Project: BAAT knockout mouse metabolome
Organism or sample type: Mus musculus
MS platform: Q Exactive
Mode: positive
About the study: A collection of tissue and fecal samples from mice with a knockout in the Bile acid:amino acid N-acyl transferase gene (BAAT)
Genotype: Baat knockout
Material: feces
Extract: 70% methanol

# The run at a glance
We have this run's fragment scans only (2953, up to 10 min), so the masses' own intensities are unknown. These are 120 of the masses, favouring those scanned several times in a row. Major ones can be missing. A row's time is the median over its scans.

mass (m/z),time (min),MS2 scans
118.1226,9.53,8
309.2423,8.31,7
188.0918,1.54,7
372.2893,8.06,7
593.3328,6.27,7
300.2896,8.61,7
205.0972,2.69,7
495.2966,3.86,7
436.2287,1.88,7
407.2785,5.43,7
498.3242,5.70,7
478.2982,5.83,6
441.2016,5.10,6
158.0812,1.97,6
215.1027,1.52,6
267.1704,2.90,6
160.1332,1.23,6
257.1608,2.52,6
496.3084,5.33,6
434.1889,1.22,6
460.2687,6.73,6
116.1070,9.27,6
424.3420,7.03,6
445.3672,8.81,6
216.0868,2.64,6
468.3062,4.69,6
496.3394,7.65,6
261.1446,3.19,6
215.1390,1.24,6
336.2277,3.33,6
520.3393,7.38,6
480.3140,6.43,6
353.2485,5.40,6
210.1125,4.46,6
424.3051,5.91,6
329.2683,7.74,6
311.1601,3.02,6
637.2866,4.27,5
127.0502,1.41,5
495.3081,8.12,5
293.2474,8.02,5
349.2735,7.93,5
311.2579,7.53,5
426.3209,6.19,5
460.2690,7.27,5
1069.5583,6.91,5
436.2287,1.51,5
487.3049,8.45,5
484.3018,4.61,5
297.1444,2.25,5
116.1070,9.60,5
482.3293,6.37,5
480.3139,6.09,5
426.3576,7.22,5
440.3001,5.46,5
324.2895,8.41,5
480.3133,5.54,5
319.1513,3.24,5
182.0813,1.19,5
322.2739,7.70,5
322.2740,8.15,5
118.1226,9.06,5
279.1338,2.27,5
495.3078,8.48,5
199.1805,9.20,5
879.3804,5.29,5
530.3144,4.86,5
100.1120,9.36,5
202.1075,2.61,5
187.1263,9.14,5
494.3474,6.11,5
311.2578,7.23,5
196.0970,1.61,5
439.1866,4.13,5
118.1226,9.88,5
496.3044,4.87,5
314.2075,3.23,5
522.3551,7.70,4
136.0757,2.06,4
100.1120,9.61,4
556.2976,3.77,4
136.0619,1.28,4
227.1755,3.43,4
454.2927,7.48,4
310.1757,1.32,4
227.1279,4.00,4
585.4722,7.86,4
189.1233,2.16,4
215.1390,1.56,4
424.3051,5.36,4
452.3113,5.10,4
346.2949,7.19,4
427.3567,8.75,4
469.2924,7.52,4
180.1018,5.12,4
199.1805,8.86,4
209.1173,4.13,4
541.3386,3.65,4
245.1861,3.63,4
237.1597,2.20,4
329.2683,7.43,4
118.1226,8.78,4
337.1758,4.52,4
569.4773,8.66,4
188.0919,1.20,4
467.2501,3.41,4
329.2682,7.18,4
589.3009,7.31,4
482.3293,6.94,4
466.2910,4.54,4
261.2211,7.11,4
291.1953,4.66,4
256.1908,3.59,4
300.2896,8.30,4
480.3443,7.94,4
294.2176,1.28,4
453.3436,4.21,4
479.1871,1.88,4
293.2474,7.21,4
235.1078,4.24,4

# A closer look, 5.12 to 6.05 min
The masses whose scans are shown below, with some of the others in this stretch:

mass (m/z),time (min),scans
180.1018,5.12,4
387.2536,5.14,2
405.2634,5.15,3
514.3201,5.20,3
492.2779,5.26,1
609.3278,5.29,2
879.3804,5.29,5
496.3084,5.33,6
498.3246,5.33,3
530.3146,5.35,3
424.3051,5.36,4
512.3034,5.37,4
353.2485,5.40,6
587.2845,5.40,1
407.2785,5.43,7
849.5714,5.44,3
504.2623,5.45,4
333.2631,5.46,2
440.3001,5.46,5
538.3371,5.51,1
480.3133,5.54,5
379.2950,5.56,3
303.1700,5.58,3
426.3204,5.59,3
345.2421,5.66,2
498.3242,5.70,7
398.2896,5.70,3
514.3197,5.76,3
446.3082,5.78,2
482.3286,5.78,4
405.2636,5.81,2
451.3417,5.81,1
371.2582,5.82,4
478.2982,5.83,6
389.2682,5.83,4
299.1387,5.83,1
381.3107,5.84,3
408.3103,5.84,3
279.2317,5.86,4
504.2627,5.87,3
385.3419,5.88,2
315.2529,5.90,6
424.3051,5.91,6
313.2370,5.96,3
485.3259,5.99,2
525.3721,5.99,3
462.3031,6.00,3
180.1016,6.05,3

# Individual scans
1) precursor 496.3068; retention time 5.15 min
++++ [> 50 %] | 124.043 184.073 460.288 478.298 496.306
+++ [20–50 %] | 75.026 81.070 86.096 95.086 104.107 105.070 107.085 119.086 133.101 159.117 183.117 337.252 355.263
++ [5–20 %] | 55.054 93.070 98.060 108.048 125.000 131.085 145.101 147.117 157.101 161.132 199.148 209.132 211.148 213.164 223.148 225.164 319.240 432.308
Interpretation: Small ions: 161.132 C12H17+, 159.117 C12H15+, 157.101 C12H13+, 147.117 C11H15+, 145.101 C11H13+, 133.101 C10H13+, 131.085 C10H11+, 119.086 C9H11+, 107.085 C8H11+, 105.070 C8H9+, 104.107 C5H14NO+, 98.060 C5H8NO+, 95.086 C7H11+, 93.070 C7H9+, 86.096 C5H12N+, 81.070 C6H9+, 55.054 C4H7+. Often a marker: 104.107 (choline); isomers are possible. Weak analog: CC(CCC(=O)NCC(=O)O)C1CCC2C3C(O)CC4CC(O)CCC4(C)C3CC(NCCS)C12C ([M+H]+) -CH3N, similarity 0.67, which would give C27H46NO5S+.

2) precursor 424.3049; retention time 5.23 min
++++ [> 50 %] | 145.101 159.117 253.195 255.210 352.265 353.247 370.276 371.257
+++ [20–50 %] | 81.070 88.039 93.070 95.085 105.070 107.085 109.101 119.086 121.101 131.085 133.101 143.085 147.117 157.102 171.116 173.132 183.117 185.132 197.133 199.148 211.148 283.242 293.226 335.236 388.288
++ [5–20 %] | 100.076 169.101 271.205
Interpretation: Ion formula probably C24H42NO5+. Class: Steroids and steroid derivatives. May be an in-source fragment.
Annotated peaks: 81.070 C6H9+; 88.039 C3H6NO2+; 93.070 C7H9+; 95.085 C7H11+; 100.076 C5H10NO+; 105.070 C8H9+; 107.085 C8H11+; 109.101 C8H13+; 119.086 C9H11+; 121.101 C9H13+; 131.085 C10H11+; 133.101 C10H13+; 143.085 C11H11+; 145.101 C11H13+; 147.117 C11H15+; 157.102 C12H13+; 159.117 C12H15+; 169.101 C13H13+; 171.116 C13H15+; 173.132 C13H17+; 183.117 C14H15+; 185.132 C14H17+; 197.133 C15H17+; 199.148 C15H19+; 211.148 C16H19+; 283.242 C21H31+; 293.226 C22H29+; 335.236 C24H31O+; 353.247 C24H33O2+; 371.257 C24H35O3+ (loss of 2 H2O + NH3)

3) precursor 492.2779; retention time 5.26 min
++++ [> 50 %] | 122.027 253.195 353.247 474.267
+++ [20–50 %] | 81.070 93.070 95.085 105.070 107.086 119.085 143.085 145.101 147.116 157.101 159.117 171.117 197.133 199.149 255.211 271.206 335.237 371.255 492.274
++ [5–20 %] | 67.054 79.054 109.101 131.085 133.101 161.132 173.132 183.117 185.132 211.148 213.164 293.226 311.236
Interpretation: Composition C27H42NO5S+; not identified further. Class: Steroids and steroid derivatives.
Annotated peaks: 67.054 C5H7+; 79.054 C6H7+; 81.070 C6H9+; 93.070 C7H9+; 95.085 C7H11+; 105.070 C8H9+; 107.086 C8H11+; 109.101 C8H13+; 119.085 C9H11+; 122.027 C3H8NO2S+; 131.085 C10H11+; 133.101 C10H13+; 143.085 C11H11+; 145.101 C11H13+; 147.116 C11H15+; 157.101 C12H13+; 159.117 C12H15+; 161.132 C12H17+; 171.117 C13H15+; 173.132 C13H17+; 183.117 C14H15+; 185.132 C14H17+; 197.133 C15H17+; 199.149 C15H19+; 211.148 C16H19+; 213.164 C16H21+; 253.195 C19H25+; 255.211 C19H27+; 271.206 C19H27O+; 293.226 C22H29+; 311.236 C22H31O+; 335.237 C24H31O+; 353.247 C24H33O2+; 474.267 C27H40NO4S+ (loss of H2O); 492.274 C27H42NO5S+ (precursor)

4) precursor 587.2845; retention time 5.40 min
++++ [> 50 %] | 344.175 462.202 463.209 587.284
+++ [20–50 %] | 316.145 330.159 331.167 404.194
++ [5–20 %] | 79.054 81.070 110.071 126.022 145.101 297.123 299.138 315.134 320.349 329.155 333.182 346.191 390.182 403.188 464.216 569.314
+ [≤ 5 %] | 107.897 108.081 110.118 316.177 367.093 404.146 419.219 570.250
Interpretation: Ion C33H39N4O6+, likely [M+H]+ of C33H38N4O6; structure open. Class: Tetrapyrroles and derivatives.
Annotated peaks: 79.054 C6H7+; 81.070 C6H9+; 108.081 C7H10N+; 110.071 C5H8N3+; 145.101 C11H13+; 297.123 C17H17N2O3+; 299.138 C17H19N2O3+; 315.134 C17H19N2O4+; 316.145 C20H18N3O+; 330.159 C21H20N3O+; 331.167 C21H21N3O+•; 333.182 C18H25N2O4+; 344.175 C22H22N3O+; 346.191 C22H24N3O+; 367.093 C19H15N2O6+; 403.188 C24H25N3O3+•; 404.194 C21H28N2O6+•; 462.202 C26H28N3O5+; 463.209 C26H29N3O5+•; 587.284 C33H39N4O6+ (precursor)

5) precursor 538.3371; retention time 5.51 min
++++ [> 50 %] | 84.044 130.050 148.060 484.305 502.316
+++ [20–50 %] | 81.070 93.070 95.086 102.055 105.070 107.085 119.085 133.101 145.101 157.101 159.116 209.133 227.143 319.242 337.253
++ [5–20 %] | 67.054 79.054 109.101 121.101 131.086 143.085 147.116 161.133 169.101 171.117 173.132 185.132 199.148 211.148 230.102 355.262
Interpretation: [M+H]+ of C29H47NO8: Glu-CA, CC(CCC(=O)NC(CCC(=O)O)C(=O)O)C1CCC2C3C(O)CC4CC(O)CCC4(C)C3CC(O)C12C, or an isomer much like it. Class: Steroids and steroid derivatives.
Structure candidates for C29H47NO8 [M+H]+, most likely first: Glu-CA, CC(CCC(=O)NC(CCC(=O)O)C(=O)O)C1CCC2C3C(O)CC4CC(O)CCC4(C)C3CC(O)C12C 0.36; not listed 0.64
Annotated peaks: 67.054 C5H7+; 79.054 C6H7+; 81.070 C6H9+; 84.044 C4H6NO+; 93.070 C7H9+; 95.086 C7H11+; 102.055 C4H8NO2+; 105.070 C8H9+; 107.085 C8H11+; 109.101 C8H13+; 119.085 C9H11+; 121.101 C9H13+; 130.050 C5H8NO3+; 131.086 C10H11+; 133.101 C10H13+; 143.085 C11H11+; 145.101 C11H13+; 147.116 C11H15+; 148.060 C5H10NO4+; 157.101 C12H13+; 159.116 C12H15+; 161.133 C12H17+; 169.101 C13H13+; 171.117 C13H15+; 173.132 C13H17+; 185.132 C14H17+; 199.148 C15H19+; 209.133 C16H17+; 211.148 C16H19+; 227.143 C16H19O+; 230.102 C10H16NO5+; 355.262 C24H35O2+; 484.305 C29H42NO5+ (loss of 3 H2O); 502.316 C29H44NO6+ (loss of 2 H2O)

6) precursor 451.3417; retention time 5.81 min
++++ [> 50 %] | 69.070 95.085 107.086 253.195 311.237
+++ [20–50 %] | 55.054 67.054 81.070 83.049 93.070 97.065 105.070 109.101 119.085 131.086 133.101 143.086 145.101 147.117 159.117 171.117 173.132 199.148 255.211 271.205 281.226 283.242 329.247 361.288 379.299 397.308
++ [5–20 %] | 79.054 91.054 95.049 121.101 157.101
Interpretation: Composition C27H47O5+; not identified further.
Annotated peaks: 55.054 C4H7+; 67.054 C5H7+; 69.070 C5H9+; 79.054 C6H7+; 81.070 C6H9+; 83.049 C5H7O+; 91.054 C7H7+; 93.070 C7H9+; 95.049 C6H7O+; 95.085 C7H11+; 97.065 C6H9O+; 105.070 C8H9+; 107.086 C8H11+; 109.101 C8H13+; 119.085 C9H11+; 121.101 C9H13+; 131.086 C10H11+; 133.101 C10H13+; 143.086 C11H11+; 145.101 C11H13+; 147.117 C11H15+; 157.101 C12H13+; 159.117 C12H15+; 171.117 C13H15+; 173.132 C13H17+; 199.148 C15H19+; 361.288 C27H37+; 379.299 C27H39O+

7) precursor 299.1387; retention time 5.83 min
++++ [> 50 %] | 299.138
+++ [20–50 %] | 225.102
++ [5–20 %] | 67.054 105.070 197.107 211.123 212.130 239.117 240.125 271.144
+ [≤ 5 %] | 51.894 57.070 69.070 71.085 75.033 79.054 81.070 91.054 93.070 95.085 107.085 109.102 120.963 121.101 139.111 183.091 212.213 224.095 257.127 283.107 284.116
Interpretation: Ion C17H19N2O3+, likely [M+H]+ of C17H18N2O3; structure open.
Annotated peaks: 57.070 C4H9+; 67.054 C5H7+; 69.070 C5H9+; 71.085 C5H11+; 79.054 C6H7+; 81.070 C6H9+; 91.054 C7H7+; 93.070 C7H9+; 95.085 C7H11+; 105.070 C8H9+; 107.085 C8H11+; 109.102 C8H13+; 121.101 C9H13+; 139.111 C9H15O+; 183.091 C12H11N2+; 197.107 C13H13N2+; 211.123 C14H15N2+ (loss of C3H4O3); 212.130 C14H16N2+•; 224.095 C14H12N2O+•; 225.102 C14H13N2O+ (loss of C3H6O2); 239.117 C15H15N2O+ (loss of C2H4O2); 240.125 C15H16N2O+•; 271.144 C16H19N2O2+ (loss of CO); 283.107 C16H15N2O3+ (loss of CH4); 284.116 C16H16N2O3+•; 299.138 C17H19N2O3+ (precursor)

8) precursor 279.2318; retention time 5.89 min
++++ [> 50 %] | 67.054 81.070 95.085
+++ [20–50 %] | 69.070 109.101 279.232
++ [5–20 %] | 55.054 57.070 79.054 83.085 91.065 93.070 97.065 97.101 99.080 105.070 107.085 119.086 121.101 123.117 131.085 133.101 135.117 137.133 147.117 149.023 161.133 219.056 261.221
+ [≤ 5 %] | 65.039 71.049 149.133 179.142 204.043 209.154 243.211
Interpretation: Composition C18H31O2+; not identified further. Class: Fatty Acyls. May be an in-source fragment.
Annotated peaks: 55.054 C4H7+; 57.070 C4H9+; 65.039 C5H5+; 67.054 C5H7+; 69.070 C5H9+; 79.054 C6H7+; 81.070 C6H9+; 83.085 C6H11+; 93.070 C7H9+; 95.085 C7H11+; 97.065 C6H9O+; 97.101 C7H13+; 99.080 C6H11O+; 105.070 C8H9+; 107.085 C8H11+; 109.101 C8H13+; 119.086 C9H11+; 121.101 C9H13+; 123.117 C9H15+; 131.085 C10H11+; 133.101 C10H13+; 135.117 C10H15+; 137.133 C10H17+; 147.117 C11H15+; 149.133 C11H17+; 161.133 C12H17+; 261.221 C18H29O+ (loss of H2O); 279.232 C18H31O2+ (precursor)

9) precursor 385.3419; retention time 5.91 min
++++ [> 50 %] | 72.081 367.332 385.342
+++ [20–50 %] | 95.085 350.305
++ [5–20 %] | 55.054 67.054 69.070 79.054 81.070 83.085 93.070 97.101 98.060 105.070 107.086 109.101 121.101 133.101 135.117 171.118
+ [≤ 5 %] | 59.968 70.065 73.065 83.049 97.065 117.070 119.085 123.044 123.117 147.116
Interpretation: Ion C22H45N2O3+, likely [M+H]+ of C22H44N2O3; structure open. Class: Fatty Acyls.
Annotated peaks: 55.054 C4H7+; 67.054 C5H7+; 69.070 C5H9+; 70.065 C4H8N+; 72.081 C4H10N+; 79.054 C6H7+; 81.070 C6H9+; 83.085 C6H11+; 93.070 C7H9+; 95.085 C7H11+; 97.065 C6H9O+; 97.101 C7H13+; 98.060 C5H8NO+; 105.070 C8H9+; 107.086 C8H11+; 109.101 C8H13+; 117.070 C9H9+; 119.085 C9H11+; 121.101 C9H13+; 123.117 C9H15+; 133.101 C10H13+; 135.117 C10H15+; 350.305 C22H40NO2+ (loss of H2O + NH3); 367.332 C22H43N2O2+ (loss of H2O); 385.342 C22H45N2O3+ (precursor)

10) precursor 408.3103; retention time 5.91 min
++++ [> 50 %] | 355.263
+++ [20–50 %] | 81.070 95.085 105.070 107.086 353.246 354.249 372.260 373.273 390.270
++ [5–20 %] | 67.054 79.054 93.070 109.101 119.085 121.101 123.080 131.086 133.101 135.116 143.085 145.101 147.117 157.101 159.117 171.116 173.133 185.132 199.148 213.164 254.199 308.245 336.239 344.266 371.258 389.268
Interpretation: Composition C24H42NO4+; not identified further. Class: Steroids and steroid derivatives.
Structure candidates for C24H38O4 [M+NH4]+, most likely first: Apocholic acid, CC(CCC(=O)O)C1CCC2=C3CCC4CC(O)CCC4(C)C3CC(O)C21C 0.37; 7alpha-hydroxy-3-oxo-5beta-cholan-24-oate, CC(CCC(=O)O)C1CCC2C3C(O)CC4CC(=O)CCC4(C)C3CCC12C 0.07; not listed 0.56
Annotated peaks: 67.054 C5H7+; 79.054 C6H7+; 81.070 C6H9+; 93.070 C7H9+; 95.085 C7H11+; 105.070 C8H9+; 107.086 C8H11+; 109.101 C8H13+; 119.085 C9H11+; 121.101 C9H13+; 123.080 C8H11O+; 131.086 C10H11+; 133.101 C10H13+; 135.116 C10H15+; 143.085 C11H11+; 145.101 C11H13+; 147.117 C11H15+; 157.101 C12H13+; 159.117 C12H15+; 171.116 C13H15+; 173.133 C13H17+; 185.132 C14H17+; 199.148 C15H19+; 213.164 C16H21+; 355.263 C24H35O2+ (loss of 2 H2O + NH3); 373.273 C24H37O3+ (loss of H2O + NH3)

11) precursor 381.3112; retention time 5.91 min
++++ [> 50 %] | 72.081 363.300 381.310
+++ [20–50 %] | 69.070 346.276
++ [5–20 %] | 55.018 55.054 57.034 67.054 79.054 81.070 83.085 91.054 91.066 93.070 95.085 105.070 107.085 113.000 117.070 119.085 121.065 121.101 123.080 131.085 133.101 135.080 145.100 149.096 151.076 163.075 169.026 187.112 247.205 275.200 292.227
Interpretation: Ion formula probably C22H41N2O3+.
Annotated peaks: 55.018 C3H3O+; 55.054 C4H7+; 57.034 C3H5O+; 67.054 C5H7+; 69.070 C5H9+; 72.081 C4H10N+; 79.054 C6H7+; 81.070 C6H9+; 83.085 C6H11+; 91.054 C7H7+; 93.070 C7H9+; 95.085 C7H11+; 105.070 C8H9+; 107.085 C8H11+; 117.070 C9H9+; 119.085 C9H11+; 121.065 C8H9O+; 121.101 C9H13+; 123.080 C8H11O+; 131.085 C10H11+; 133.101 C10H13+; 135.080 C9H11O+; 145.100 C11H13+; 149.096 C10H13O+; 151.076 C9H11O2+; 163.075 C10H11O2+; 187.112 C13H15O+; 247.205 C17H27O+; 292.227 C18H30NO2+ (loss of C4H11NO); 363.300 C22H39N2O2+ (loss of H2O); 381.310 C22H41N2O3+ (precursor)

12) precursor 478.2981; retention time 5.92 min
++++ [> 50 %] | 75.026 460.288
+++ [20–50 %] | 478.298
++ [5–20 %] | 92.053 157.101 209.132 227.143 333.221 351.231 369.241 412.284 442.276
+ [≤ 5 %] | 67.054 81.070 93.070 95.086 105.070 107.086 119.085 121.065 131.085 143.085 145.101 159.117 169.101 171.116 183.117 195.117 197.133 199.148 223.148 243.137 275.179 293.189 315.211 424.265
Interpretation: Level 3: related to the [M+H]+ ion of a known compound, CSCCNC1CCC2(C)C(C1)CC(O)C1C2CC(O)C2(C)C(C(C)CCC(=O)O)CCC12, with -H4 (-4.0313 Da). Formula C27H43NO4S, [M+H]+. Probably four fewer hydrogens (two more double bonds or rings); the site is not known. The link is tentative.
Annotated peaks: 67.054 C5H7+; 75.026 C3H7S+; 81.070 C6H9+; 92.053 C3H10NS+; 93.070 C7H9+; 95.086 C7H11+; 105.070 C8H9+; 107.086 C8H11+; 119.085 C9H11+; 131.085 C10H11+; 143.085 C11H11+; 145.101 C11H13+; 157.101 C12H13+; 159.117 C12H15+; 169.101 C13H13+; 171.116 C13H15+; 183.117 C14H15+; 195.117 C15H15+; 197.133 C15H17+; 199.148 C15H19+; 209.132 C16H17+; 223.148 C17H19+; 227.143 C16H19O+; 315.211 C24H27+; 333.221 C24H29O+; 351.231 C24H31O2+; 442.276 C27H40NO2S+ (loss of 2 H2O); 460.288 C27H42NO3S+ (loss of H2O); 478.298 C27H44NO4S+ (precursor)

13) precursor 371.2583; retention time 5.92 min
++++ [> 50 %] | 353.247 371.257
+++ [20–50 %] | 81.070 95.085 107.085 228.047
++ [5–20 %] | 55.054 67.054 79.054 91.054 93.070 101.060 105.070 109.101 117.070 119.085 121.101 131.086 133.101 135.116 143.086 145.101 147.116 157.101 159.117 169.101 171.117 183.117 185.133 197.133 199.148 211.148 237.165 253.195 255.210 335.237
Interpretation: Composition C24H35O3+; not identified further. Class: Steroids and steroid derivatives. May be an in-source fragment.
Annotated peaks: 55.054 C4H7+; 67.054 C5H7+; 79.054 C6H7+; 81.070 C6H9+; 91.054 C7H7+; 93.070 C7H9+; 95.085 C7H11+; 101.060 C5H9O2+; 105.070 C8H9+; 107.085 C8H11+; 109.101 C8H13+; 117.070 C9H9+; 119.085 C9H11+; 121.101 C9H13+; 131.086 C10H11+; 133.101 C10H13+; 135.116 C10H15+; 143.086 C11H11+; 145.101 C11H13+; 147.116 C11H15+; 157.101 C12H13+; 159.117 C12H15+; 169.101 C13H13+; 171.117 C13H15+; 183.117 C14H15+; 185.133 C14H17+; 197.133 C15H17+; 199.148 C15H19+; 211.148 C16H19+; 253.195 C19H25+; 335.237 C24H31O+ (loss of 2 H2O); 353.247 C24H33O2+ (loss of H2O); 371.257 C24H35O3+ (precursor)

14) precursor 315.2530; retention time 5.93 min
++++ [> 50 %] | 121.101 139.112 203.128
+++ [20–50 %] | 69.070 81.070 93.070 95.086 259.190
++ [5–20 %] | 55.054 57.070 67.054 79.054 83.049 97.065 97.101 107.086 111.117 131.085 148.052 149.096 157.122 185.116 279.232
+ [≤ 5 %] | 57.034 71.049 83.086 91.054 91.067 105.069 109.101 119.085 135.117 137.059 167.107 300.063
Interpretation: Level 2: Dibutyl sebacate | C18H34O4 | [M+H]+ | CCCCOC(=O)CCCCCCCCC(=O)OCCCC Stereochemistry is not determined. Compound class: Fatty Acyls.
Annotated peaks: 55.054 C4H7+; 57.034 C3H5O+; 57.070 C4H9+ from *CCCC; 67.054 C5H7+; 69.070 C5H9+; 71.049 C4H7O+; 79.054 C6H7+; 81.070 C6H9+; 83.049 C5H7O+; 83.086 C6H11+; 91.054 C7H7+; 93.070 C7H9+; 95.086 C7H11+; 97.065 C6H9O+; 97.101 C7H13+; 105.069 C8H9+; 107.086 C8H11+; 109.101 C8H13+; 111.117 C8H15+; 119.085 C9H11+; 121.101 C9H13+; 131.085 C10H11+; 139.112 C9H15O+; 149.096 C10H13O+; 157.122 C9H17O2+ from *CCCCC(=O)OCCCC; 167.107 C10H15O2+; 185.116 C10H17O3+; 203.128 C10H19O4+; 259.190 C14H27O4+ from *OC(=O)CCCCCCCCC(=O)OCCCC

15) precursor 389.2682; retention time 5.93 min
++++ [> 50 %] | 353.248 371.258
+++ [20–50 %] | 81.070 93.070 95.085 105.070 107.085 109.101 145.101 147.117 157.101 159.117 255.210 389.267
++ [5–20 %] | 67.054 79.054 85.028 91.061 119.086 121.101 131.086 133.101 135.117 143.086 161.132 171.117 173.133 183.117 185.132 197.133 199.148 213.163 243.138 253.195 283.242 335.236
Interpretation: Composition C24H37O4+; not identified further. Class: Steroids and steroid derivatives. May be an in-source fragment.
Annotated peaks: 67.054 C5H7+; 79.054 C6H7+; 81.070 C6H9+; 85.028 C4H5O2+; 93.070 C7H9+; 95.085 C7H11+; 105.070 C8H9+; 107.085 C8H11+; 109.101 C8H13+; 119.086 C9H11+; 121.101 C9H13+; 131.086 C10H11+; 133.101 C10H13+; 135.117 C10H15+; 143.086 C11H11+; 145.101 C11H13+; 147.117 C11H15+; 157.101 C12H13+; 159.117 C12H15+; 161.132 C12H17+; 171.117 C13H15+; 173.133 C13H17+; 183.117 C14H15+; 185.132 C14H17+; 197.133 C15H17+; 199.148 C15H19+; 213.163 C16H21+; 243.138 C16H19O2+; 253.195 C19H25+; 255.210 C19H27+; 283.242 C21H31+; 335.236 C24H31O+ (loss of 3 H2O); 353.248 C24H33O2+ (loss of 2 H2O); 371.258 C24H35O3+ (loss of H2O); 389.267 C24H37O4+ (precursor)

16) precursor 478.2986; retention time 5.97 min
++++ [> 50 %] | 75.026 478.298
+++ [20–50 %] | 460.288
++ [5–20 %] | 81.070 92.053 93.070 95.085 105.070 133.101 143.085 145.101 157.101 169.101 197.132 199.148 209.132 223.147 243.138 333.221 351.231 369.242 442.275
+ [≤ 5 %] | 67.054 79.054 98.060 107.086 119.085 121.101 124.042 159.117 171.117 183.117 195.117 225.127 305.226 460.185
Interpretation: Level 3: related to the [M+H]+ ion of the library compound, CSCCNC1CCC2(C)C(C1)CC(O)C1C2CC(O)C2(C)C(C(C)CCC(=O)O)CCC12, with -H4 (-4.0313 Da). So [M+H]+ of C27H43NO4S. Probably four fewer hydrogens (two more double bonds or rings); the site is not known. The link is tentative.
Annotated peaks: 67.054 C5H7+; 75.026 C3H7S+; 81.070 C6H9+; 92.053 C3H10NS+; 93.070 C7H9+; 95.085 C7H11+; 105.070 C8H9+; 107.086 C8H11+; 119.085 C9H11+; 121.101 C9H13+; 133.101 C10H13+; 143.085 C11H11+; 145.101 C11H13+; 157.101 C12H13+; 159.117 C12H15+; 169.101 C13H13+; 171.117 C13H15+; 183.117 C14H15+; 195.117 C15H15+; 197.132 C15H17+; 199.148 C15H19+; 209.132 C16H17+; 223.147 C17H19+; 333.221 C24H29O+; 351.231 C24H31O2+; 460.288 C27H42NO3S+ (loss of H2O); 478.298 C27H44NO4S+ (precursor)

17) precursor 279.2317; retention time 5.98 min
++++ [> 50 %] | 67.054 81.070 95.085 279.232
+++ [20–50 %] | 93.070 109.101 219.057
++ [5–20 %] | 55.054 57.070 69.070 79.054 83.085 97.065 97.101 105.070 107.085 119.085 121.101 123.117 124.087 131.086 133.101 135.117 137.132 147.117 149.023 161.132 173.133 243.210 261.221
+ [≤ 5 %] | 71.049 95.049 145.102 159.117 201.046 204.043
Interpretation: Composition C18H31O2+; not identified further. Class: Fatty Acyls. May be an in-source fragment.
Annotated peaks: 55.054 C4H7+; 57.070 C4H9+; 67.054 C5H7+; 69.070 C5H9+; 79.054 C6H7+; 81.070 C6H9+; 83.085 C6H11+; 93.070 C7H9+; 95.085 C7H11+; 97.065 C6H9O+; 97.101 C7H13+; 105.070 C8H9+; 107.085 C8H11+; 109.101 C8H13+; 119.085 C9H11+; 121.101 C9H13+; 123.117 C9H15+; 131.086 C10H11+; 133.101 C10H13+; 135.117 C10H15+; 137.132 C10H17+; 147.117 C11H15+; 161.132 C12H17+; 243.210 C18H27+ (loss of 2 H2O); 261.221 C18H29O+ (loss of H2O); 279.232 C18H31O2+ (precursor)

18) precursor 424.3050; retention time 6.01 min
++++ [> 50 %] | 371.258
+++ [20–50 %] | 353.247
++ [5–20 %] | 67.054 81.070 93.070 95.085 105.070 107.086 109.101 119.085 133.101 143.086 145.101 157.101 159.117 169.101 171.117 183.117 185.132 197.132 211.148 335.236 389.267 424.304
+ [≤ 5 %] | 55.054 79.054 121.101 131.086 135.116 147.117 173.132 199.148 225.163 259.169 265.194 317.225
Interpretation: Putatively 3-Dehydrocholic acid (C24H38O5, [M+NH4]+): CC(CCC(=O)O)C1CCC2C3C(O)CC4CC(=O)CCC4(C)C3CC(O)C12C A positional isomer or stereoisomer could give the same spectrum. Compound class: Lipids and lipid-like molecules / Steroids and steroid derivatives.
Annotated peaks: 55.054 C4H7+; 67.054 C5H7+; 79.054 C6H7+; 81.070 C6H9+; 93.070 C7H9+; 95.085 C7H11+; 105.070 C8H9+; 107.086 C8H11+; 119.085 C9H11+; 121.101 C9H13+; 131.086 C10H11+; 133.101 C10H13+; 143.086 C11H11+; 145.101 C11H13+; 147.117 C11H15+; 157.101 C12H13+; 159.117 C12H15+; 169.101 C13H13+; 171.117 C13H15+; 173.132 C13H17+; 183.117 C14H15+; 185.132 C14H17+; 197.132 C15H17+; 199.148 C15H19+; 211.148 C16H19+; 335.236 C24H31O+; 353.247 C24H33O2+; 371.258 C24H35O3+ (loss of 2 H2O + NH3); 424.304 C24H42NO5+ (precursor)

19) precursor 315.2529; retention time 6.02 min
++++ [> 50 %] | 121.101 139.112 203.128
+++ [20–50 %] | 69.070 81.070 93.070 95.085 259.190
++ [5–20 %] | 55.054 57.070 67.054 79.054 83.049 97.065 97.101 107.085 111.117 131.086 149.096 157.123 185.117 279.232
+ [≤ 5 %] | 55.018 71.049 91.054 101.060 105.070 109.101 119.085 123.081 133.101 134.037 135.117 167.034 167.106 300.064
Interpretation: [M+H]+ of Dibutyl sebacate (C18H34O4); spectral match. CCCCOC(=O)CCCCCCCCC(=O)OCCCC. Belongs to Fatty Acyls.
Annotated peaks: 55.018 C3H3O+; 55.054 C4H7+; 57.070 C4H9+ from *CCCC; 67.054 C5H7+; 69.070 C5H9+; 71.049 C4H7O+; 79.054 C6H7+; 81.070 C6H9+; 83.049 C5H7O+; 91.054 C7H7+; 93.070 C7H9+; 95.085 C7H11+; 97.065 C6H9O+; 97.101 C7H13+; 101.060 C5H9O2+ from *C(=O)OCCCC; 105.070 C8H9+; 107.085 C8H11+; 109.101 C8H13+; 111.117 C8H15+; 119.085 C9H11+; 121.101 C9H13+; 123.081 C8H11O+; 131.086 C10H11+; 139.112 C9H15O+; 149.096 C10H13O+; 157.123 C9H17O2+ from *CCCCC(=O)OCCCC; 167.106 C10H15O2+; 185.117 C10H17O3+; 203.128 C10H19O4+; 259.190 C14H27O4+ from *OC(=O)CCCCCCCCC(=O)OCCCC

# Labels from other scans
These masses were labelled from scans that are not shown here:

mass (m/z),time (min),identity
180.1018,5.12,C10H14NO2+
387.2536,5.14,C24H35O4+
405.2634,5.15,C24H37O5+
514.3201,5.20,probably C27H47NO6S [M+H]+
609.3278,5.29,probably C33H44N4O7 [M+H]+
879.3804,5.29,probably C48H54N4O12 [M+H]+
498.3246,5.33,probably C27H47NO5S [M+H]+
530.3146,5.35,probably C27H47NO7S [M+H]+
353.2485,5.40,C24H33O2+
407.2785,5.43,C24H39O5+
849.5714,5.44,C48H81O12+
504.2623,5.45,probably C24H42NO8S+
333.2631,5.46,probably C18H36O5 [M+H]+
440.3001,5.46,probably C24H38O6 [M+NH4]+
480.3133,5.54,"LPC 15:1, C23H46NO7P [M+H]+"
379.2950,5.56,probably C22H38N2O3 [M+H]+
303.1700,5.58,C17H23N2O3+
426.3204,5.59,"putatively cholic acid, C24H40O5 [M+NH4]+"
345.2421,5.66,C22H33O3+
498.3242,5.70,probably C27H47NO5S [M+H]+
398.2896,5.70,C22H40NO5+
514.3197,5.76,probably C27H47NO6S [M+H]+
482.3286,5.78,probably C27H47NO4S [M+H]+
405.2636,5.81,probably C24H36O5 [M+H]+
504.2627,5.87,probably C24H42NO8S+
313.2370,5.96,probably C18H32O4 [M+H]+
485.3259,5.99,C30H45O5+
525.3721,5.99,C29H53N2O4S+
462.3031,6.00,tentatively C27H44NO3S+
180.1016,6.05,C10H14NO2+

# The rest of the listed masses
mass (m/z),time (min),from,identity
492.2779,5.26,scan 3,C27H42NO5S+
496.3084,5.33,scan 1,unknown
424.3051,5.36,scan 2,tentatively C24H42NO5+
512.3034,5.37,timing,probably [M+H-H2O]+ of the molecule that gives 530.3146 (C27H47NO7S)
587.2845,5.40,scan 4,probably C33H38N4O6 [M+H]+
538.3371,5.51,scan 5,"Glu-CA or an isomer, C29H47NO8 [M+H]+"
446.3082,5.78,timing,probably [M+H-2H2O]+ of the molecule that gives 482.3286 (C27H47NO4S)
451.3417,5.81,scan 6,C27H47O5+
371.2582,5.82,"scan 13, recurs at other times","C24H35O3+ (perhaps background, or a peak's tail)"
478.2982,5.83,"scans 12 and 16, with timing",probably [M+H-2H2O]+ of the molecule that gives 514.3197 (C27H47NO6S)
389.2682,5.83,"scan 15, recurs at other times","C24H37O4+ (perhaps background, or a peak's tail)"
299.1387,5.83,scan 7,probably C17H18N2O3 [M+H]+
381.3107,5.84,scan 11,tentatively C22H41N2O3+
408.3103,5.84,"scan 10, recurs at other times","C24H42NO4+ (perhaps background, or a peak's tail)"
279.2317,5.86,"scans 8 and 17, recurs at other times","C18H31O2+ (perhaps background, or a peak's tail)"
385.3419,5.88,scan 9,probably C22H44N2O3 [M+H]+
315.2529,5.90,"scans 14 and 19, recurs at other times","putatively Dibutyl sebacate, C18H34O4 [M+H]+, usually a lab contaminant (perhaps background, or a peak's tail)"
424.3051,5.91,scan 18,"putatively 3-Dehydrocholic acid, C24H38O5 [M+NH4]+"

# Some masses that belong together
- At 5.35 min, 2 masses probably come from one molecule, C27H47NO7S: 530.3146 [M+H]+ and 512.3034 [M+H-H2O]+.
- At 5.76 min, 2 masses probably come from one molecule, C27H47NO6S: 514.3197 [M+H]+ and 478.2982 [M+H-2H2O]+.
- At 5.78 min, 2 masses probably come from one molecule, C27H47NO4S: 482.3286 [M+H]+ and 446.3082 [M+H-2H2O]+.